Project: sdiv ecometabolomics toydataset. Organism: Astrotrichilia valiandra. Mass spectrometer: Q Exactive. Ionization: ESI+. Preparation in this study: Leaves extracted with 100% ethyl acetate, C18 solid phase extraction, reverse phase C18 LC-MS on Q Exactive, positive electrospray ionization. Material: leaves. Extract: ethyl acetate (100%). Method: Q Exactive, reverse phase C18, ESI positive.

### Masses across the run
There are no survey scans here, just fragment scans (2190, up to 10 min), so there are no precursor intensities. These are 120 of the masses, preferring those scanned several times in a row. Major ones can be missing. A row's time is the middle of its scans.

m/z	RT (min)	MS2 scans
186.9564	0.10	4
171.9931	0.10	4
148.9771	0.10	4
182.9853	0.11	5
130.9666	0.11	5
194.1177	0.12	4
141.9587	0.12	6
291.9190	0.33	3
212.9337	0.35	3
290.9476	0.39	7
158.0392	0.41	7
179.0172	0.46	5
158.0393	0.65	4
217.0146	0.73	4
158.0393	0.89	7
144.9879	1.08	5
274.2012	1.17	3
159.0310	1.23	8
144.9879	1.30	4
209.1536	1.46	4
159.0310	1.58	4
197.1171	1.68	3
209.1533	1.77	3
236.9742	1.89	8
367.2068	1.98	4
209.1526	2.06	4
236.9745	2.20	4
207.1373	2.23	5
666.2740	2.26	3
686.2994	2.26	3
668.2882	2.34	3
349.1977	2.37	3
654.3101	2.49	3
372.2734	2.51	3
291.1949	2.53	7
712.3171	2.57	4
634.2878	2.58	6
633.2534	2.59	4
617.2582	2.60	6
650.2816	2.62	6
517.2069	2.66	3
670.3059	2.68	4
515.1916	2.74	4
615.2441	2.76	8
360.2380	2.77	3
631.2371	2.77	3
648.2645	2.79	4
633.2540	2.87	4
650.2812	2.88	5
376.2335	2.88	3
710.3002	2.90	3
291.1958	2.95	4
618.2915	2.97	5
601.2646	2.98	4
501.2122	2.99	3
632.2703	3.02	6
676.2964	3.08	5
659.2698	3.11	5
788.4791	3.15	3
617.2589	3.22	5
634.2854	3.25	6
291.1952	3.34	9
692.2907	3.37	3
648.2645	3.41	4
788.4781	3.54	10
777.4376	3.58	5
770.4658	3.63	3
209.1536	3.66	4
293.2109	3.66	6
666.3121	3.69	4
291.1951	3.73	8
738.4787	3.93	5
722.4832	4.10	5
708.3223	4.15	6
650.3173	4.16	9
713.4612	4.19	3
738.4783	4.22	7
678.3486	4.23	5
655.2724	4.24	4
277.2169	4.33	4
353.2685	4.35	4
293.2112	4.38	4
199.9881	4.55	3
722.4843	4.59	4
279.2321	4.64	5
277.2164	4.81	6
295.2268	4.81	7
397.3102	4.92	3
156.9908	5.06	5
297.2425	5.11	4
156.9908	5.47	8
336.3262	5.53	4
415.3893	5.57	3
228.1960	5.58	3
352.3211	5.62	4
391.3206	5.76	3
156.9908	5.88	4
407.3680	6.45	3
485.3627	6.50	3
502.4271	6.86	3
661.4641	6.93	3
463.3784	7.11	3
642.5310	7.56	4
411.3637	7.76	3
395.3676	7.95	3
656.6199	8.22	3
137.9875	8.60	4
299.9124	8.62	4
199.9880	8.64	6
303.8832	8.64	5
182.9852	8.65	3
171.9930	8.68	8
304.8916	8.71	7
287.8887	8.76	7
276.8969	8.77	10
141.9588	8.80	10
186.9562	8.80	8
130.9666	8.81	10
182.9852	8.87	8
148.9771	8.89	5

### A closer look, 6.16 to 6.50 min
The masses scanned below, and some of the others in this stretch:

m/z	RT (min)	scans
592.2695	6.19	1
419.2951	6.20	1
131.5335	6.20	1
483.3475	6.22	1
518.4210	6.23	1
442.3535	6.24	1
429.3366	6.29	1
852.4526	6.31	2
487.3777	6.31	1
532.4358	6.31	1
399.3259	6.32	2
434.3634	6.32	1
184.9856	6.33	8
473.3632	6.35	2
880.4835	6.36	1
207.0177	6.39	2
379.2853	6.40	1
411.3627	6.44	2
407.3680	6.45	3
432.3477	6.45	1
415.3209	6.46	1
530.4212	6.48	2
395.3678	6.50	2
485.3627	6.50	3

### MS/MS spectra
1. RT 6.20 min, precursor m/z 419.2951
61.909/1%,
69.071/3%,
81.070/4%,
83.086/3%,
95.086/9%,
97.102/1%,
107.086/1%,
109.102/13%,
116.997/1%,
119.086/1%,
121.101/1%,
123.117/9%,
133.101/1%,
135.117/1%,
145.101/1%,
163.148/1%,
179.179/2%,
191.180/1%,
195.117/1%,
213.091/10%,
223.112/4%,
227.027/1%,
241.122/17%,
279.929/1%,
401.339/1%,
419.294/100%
Ion formula probably C29H39O2+.
Fragment ions:
69.071 C5H9+
81.070 C6H9+
83.086 C6H11+
95.086 C7H11+
97.102 C7H13+
107.086 C8H11+
109.102 C8H13+
119.086 C9H11+
121.101 C9H13+
123.117 C9H15+
133.101 C10H13+
135.117 C10H15+
145.101 C11H13+
179.179 C13H23+
191.180 C14H23+
195.117 C15H15+
223.112 C16H15O+
419.294 C29H39O2+ precursor

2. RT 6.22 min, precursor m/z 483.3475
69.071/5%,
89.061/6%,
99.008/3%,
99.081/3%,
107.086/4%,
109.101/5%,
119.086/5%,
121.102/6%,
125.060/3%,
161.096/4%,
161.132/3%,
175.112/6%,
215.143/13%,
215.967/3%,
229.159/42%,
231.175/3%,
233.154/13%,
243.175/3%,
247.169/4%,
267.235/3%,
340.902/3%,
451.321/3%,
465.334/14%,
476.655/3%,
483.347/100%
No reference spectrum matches. No confident formula. Fragments with one fitting formula: 161.132 C12H17+, 125.060 C7H9O2+, 121.102 C9H13+, 119.086 C9H11+, 109.101 C8H13+, 107.086 C8H11+, 99.081 C6H11O+, 99.008 C4H3O3+, 89.061 C4H9O2+, 69.071 C5H9+.

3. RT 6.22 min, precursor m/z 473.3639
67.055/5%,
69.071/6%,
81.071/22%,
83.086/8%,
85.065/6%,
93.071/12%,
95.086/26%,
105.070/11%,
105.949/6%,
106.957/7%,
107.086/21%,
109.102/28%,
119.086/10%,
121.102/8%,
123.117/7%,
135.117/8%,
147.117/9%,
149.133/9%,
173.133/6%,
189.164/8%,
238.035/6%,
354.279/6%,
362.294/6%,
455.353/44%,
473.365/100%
The ion is C30H49O4+. Class: Prenol lipids.
Fragment ions:
67.055 C5H7+
69.071 C5H9+
81.071 C6H9+
83.086 C6H11+
85.065 C5H9O+
93.071 C7H9+
95.086 C7H11+
105.070 C8H9+
107.086 C8H11+
109.102 C8H13+
119.086 C9H11+
121.102 C9H13+
123.117 C9H15+
135.117 C10H15+
147.117 C11H15+
149.133 C11H17+
173.133 C13H17+
189.164 C14H21+
455.353 C30H47O3+ loss of H2O
473.365 C30H49O4+ precursor

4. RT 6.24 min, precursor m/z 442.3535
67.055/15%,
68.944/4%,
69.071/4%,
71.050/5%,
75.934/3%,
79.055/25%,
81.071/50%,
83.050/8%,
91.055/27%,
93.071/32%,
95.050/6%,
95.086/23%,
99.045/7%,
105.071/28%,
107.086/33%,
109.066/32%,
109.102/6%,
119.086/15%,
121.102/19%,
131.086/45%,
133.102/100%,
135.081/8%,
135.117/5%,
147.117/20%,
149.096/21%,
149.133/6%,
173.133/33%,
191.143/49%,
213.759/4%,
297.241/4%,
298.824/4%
Ion formula probably C25H48NO5+.
Fragment ions:
67.055 C5H7+
71.050 C4H7O+
79.055 C6H7+
81.071 C6H9+
83.050 C5H7O+
91.055 C7H7+
93.071 C7H9+
95.050 C6H7O+
95.086 C7H11+
99.045 C5H7O2+
105.071 C8H9+
107.086 C8H11+
109.066 C7H9O+
109.102 C8H13+
119.086 C9H11+
121.102 C9H13+
131.086 C10H11+
133.102 C10H13+
135.081 C9H11O+
135.117 C10H15+
147.117 C11H15+
149.096 C10H13O+
149.133 C11H17+
173.133 C13H17+
191.143 C13H19O+

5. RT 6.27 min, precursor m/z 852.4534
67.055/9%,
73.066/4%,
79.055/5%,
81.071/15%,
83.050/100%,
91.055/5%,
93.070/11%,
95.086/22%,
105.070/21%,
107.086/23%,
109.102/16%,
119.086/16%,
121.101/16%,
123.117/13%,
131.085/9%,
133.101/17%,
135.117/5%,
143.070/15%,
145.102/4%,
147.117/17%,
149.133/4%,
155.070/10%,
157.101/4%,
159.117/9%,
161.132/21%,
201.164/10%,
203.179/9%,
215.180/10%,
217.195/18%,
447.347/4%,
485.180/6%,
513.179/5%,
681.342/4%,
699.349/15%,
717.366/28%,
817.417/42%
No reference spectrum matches. No confident formula. Mass differences fit H2O + NH3 to 817.417. Fragments with one fitting formula: 161.132 C12H17+, 159.117 C12H15+, 147.117 C11H15+, 133.101 C10H13+, 131.085 C10H11+, 123.117 C9H15+, 121.101 C9H13+, 119.086 C9H11+, 109.102 C8H13+, 107.086 C8H11+, 105.070 C8H9+, 95.086 C7H11+, 93.070 C7H9+, 83.050 C5H7O+, 81.071 C6H9+, 79.055 C6H7+, 67.055 C5H7+.

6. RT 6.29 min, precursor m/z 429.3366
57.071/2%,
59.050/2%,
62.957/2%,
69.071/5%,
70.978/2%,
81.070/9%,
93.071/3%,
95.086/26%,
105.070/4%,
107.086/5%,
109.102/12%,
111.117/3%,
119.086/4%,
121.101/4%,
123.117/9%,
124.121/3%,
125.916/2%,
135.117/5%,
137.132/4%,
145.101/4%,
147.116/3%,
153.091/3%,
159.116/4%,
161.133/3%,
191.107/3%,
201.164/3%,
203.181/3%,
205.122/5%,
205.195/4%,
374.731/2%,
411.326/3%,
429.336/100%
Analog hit: Alpha-Boswellic acid | CC1(C)CCC2(C)CCC3(C)C(=CCC4C5(C)CCC(O)C(C)(C(=O)O)C5CCC43C)C2C1 | [M+H]+ | delta -28.0313 | -C2H4. So [M+H]+ of C28H44O3. The scaffold is a hypothesis.
Fragment ions:
57.071 C4H9+
69.071 C5H9+
81.070 C6H9+
93.071 C7H9+
95.086 C7H11+
105.070 C8H9+
107.086 C8H11+
109.102 C8H13+
111.117 C8H15+
119.086 C9H11+
121.101 C9H13+
123.117 C9H15+
135.117 C10H15+
137.132 C10H17+
145.101 C11H13+
161.133 C12H17+
191.107 C12H15O2+
201.164 C15H21+
203.181 C15H23+
205.195 C15H25+
411.326 C28H43O2+ loss of H2O
429.336 C28H45O3+ precursor

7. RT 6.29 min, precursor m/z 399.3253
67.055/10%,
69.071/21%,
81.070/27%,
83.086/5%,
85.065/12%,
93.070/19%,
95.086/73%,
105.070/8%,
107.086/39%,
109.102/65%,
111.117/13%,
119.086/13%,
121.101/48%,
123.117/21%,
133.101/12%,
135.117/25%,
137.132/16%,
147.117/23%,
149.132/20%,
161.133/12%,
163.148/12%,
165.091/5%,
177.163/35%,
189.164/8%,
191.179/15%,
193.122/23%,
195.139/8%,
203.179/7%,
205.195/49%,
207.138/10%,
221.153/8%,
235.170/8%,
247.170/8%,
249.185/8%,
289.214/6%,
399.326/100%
The ion is C27H43O2+.
Fragment ions:
67.055 C5H7+
69.071 C5H9+
81.070 C6H9+
83.086 C6H11+
85.065 C5H9O+
93.070 C7H9+
95.086 C7H11+
105.070 C8H9+
107.086 C8H11+
109.102 C8H13+
111.117 C8H15+
119.086 C9H11+
121.101 C9H13+
123.117 C9H15+
133.101 C10H13+
135.117 C10H15+
137.132 C10H17+
147.117 C11H15+
149.132 C11H17+
161.133 C12H17+
163.148 C12H19+
165.091 C10H13O2+
177.163 C13H21+
189.164 C14H21+
191.179 C14H23+
193.122 C12H17O2+
195.139 C12H19O2+
203.179 C15H23+
205.195 C15H25+
207.138 C13H19O2+
221.153 C14H21O2+
235.170 C15H23O2+
247.170 C16H23O2+
249.185 C16H25O2+
399.326 C27H43O2+ precursor

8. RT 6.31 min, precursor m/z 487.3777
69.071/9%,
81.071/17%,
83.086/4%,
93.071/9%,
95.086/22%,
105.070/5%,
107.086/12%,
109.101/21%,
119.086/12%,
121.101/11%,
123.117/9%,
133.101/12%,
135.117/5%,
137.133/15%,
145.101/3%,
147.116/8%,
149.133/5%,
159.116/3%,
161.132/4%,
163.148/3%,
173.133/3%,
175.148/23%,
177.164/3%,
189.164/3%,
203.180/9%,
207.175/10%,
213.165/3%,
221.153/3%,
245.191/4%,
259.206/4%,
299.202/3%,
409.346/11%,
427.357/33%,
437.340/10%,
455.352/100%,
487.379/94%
The ion is C31H51O4+.
Fragment ions:
69.071 C5H9+
81.071 C6H9+
83.086 C6H11+
93.071 C7H9+
95.086 C7H11+
105.070 C8H9+
107.086 C8H11+
109.101 C8H13+
119.086 C9H11+
121.101 C9H13+
123.117 C9H15+
133.101 C10H13+
135.117 C10H15+
137.133 C10H17+
149.133 C11H17+
175.148 C13H19+
203.180 C15H23+
207.175 C14H23O+
409.346 C29H45O+ loss of C2H6O3
427.357 C29H47O2+ loss of C2H4O2
455.352 C30H47O3+ loss of CH4O
487.379 C31H51O4+ precursor

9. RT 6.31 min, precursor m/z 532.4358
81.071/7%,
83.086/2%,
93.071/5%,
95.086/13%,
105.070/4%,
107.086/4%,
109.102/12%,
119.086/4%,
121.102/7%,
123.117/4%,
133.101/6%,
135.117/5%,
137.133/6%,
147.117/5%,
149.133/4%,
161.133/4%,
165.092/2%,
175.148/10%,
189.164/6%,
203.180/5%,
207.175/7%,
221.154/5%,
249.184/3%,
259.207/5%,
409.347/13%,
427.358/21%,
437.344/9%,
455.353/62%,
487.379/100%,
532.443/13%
The ion is C33H58NO4+.
Fragment ions:
81.071 C6H9+
93.071 C7H9+
95.086 C7H11+
107.086 C8H11+
109.102 C8H13+
119.086 C9H11+
121.102 C9H13+
123.117 C9H15+
133.101 C10H13+
135.117 C10H15+
137.133 C10H17+
147.117 C11H15+
149.133 C11H17+
161.133 C12H17+
175.148 C13H19+
189.164 C14H21+
203.180 C15H23+
207.175 C14H23O+
221.154 C14H21O2+
259.207 C18H27O+
427.358 C29H47O2+
437.344 C30H45O2+
455.353 C30H47O3+
487.379 C31H51O4+ loss of C2H7N
532.443 C33H58NO4+ precursor

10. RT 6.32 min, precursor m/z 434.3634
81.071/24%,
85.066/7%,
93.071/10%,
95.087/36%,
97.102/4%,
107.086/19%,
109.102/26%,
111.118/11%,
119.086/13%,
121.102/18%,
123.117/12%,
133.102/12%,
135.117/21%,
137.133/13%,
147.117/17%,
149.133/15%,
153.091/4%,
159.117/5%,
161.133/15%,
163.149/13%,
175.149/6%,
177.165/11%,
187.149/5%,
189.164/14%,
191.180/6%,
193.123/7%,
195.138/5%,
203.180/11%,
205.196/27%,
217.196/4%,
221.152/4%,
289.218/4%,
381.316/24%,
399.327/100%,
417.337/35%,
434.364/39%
The ion is C27H48NO3+.
Fragment ions:
81.071 C6H9+
85.066 C5H9O+
93.071 C7H9+
95.087 C7H11+
107.086 C8H11+
109.102 C8H13+
111.118 C8H15+
119.086 C9H11+
121.102 C9H13+
123.117 C9H15+
133.102 C10H13+
135.117 C10H15+
137.133 C10H17+
147.117 C11H15+
149.133 C11H17+
159.117 C12H15+
161.133 C12H17+
163.149 C12H19+
175.149 C13H19+
177.165 C13H21+
187.149 C14H19+
189.164 C14H21+
191.180 C14H23+
193.123 C12H17O2+
195.138 C12H19O2+
203.180 C15H23+
205.196 C15H25+
217.196 C16H25+
381.316 C27H41O+ loss of 2 H2O + NH3
399.327 C27H43O2+ loss of H2O + NH3
417.337 C27H45O3+ loss of NH3
434.364 C27H48NO3+ precursor

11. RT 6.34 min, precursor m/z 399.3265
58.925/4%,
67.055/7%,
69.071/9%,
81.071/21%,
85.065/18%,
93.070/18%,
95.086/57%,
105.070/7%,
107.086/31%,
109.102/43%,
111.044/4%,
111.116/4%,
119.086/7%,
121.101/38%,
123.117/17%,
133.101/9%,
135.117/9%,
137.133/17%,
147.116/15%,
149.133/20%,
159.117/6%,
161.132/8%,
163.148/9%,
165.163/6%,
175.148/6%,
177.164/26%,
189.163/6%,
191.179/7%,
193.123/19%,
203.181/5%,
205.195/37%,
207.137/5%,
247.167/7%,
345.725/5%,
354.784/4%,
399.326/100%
The ion is C27H43O2+.
Fragment ions:
67.055 C5H7+
69.071 C5H9+
81.071 C6H9+
85.065 C5H9O+
93.070 C7H9+
95.086 C7H11+
105.070 C8H9+
107.086 C8H11+
109.102 C8H13+
111.044 C6H7O2+
111.116 C8H15+
119.086 C9H11+
121.101 C9H13+
123.117 C9H15+
133.101 C10H13+
135.117 C10H15+
137.133 C10H17+
149.133 C11H17+
159.117 C12H15+
161.132 C12H17+
163.148 C12H19+
175.148 C13H19+
177.164 C13H21+
189.163 C14H21+
191.179 C14H23+
193.123 C12H17O2+
203.181 C15H23+
205.195 C15H25+
399.326 C27H43O2+ precursor

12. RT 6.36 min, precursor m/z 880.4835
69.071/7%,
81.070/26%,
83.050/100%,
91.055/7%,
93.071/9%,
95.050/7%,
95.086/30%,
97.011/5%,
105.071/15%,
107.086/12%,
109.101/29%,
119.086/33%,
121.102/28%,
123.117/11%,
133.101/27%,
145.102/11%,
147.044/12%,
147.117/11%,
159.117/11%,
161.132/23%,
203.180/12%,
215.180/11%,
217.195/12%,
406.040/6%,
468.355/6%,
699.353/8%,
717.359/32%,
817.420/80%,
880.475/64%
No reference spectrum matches. No confident formula. Fragments with one fitting formula: 159.117 C12H15+, 147.117 C11H15+, 145.102 C11H13+, 133.101 C10H13+, 123.117 C9H15+, 121.102 C9H13+, 119.086 C9H11+, 109.101 C8H13+, 107.086 C8H11+, 105.071 C8H9+, 95.086 C7H11+, 95.050 C6H7O+, 93.071 C7H9+, 91.055 C7H7+, 83.050 C5H7O+, 81.070 C6H9+, 69.071 C5H9+.

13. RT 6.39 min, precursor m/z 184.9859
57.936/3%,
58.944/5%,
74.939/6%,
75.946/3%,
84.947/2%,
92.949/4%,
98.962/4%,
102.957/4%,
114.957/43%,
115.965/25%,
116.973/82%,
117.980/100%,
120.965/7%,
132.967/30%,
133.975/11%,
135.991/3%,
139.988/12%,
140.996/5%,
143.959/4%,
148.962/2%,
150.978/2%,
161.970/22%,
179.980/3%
Reads as inorganic or metal-containing ion.

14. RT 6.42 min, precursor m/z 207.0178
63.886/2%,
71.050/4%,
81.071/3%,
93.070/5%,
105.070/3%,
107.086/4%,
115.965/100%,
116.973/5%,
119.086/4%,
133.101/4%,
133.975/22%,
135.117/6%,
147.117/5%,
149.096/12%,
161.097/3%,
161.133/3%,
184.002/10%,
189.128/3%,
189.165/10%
Reads as inorganic or metal-containing ion.

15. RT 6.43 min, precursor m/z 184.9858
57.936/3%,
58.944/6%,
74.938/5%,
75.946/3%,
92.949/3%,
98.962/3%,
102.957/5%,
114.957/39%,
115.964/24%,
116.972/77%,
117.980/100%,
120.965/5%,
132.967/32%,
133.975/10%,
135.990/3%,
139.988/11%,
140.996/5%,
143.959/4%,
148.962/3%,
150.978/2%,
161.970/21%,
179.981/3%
Reads as inorganic or metal-containing ion.

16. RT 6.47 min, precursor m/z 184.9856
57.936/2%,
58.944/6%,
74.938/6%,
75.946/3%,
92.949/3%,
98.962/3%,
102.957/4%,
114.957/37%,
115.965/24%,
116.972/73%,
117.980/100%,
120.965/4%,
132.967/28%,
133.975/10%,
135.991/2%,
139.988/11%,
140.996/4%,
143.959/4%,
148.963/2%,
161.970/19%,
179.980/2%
Reads as inorganic or metal-containing ion.

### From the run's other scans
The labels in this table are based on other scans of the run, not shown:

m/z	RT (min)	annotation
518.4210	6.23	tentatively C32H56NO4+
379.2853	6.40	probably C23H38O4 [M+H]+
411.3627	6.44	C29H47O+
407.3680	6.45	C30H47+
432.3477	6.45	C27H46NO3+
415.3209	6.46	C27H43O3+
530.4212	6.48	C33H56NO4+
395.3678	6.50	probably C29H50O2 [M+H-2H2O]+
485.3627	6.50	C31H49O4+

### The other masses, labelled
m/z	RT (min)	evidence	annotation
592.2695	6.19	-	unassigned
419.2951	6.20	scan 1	tentatively C29H39O2+
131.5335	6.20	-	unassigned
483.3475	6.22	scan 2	unassigned
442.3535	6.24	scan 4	tentatively C25H48NO5+
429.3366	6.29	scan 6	probably C28H44O3 [M+H]+
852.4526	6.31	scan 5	unassigned
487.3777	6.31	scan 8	C31H51O4+
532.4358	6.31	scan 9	C33H58NO4+
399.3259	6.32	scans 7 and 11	C27H43O2+
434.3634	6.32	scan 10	C27H48NO3+
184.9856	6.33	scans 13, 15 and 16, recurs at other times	probably an inorganic or metal-containing ion (perhaps background, or a peak's tail)
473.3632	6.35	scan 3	C30H49O4+
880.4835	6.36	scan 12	unassigned
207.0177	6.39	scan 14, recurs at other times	probably an inorganic or metal-containing ion (perhaps background, or a peak's tail)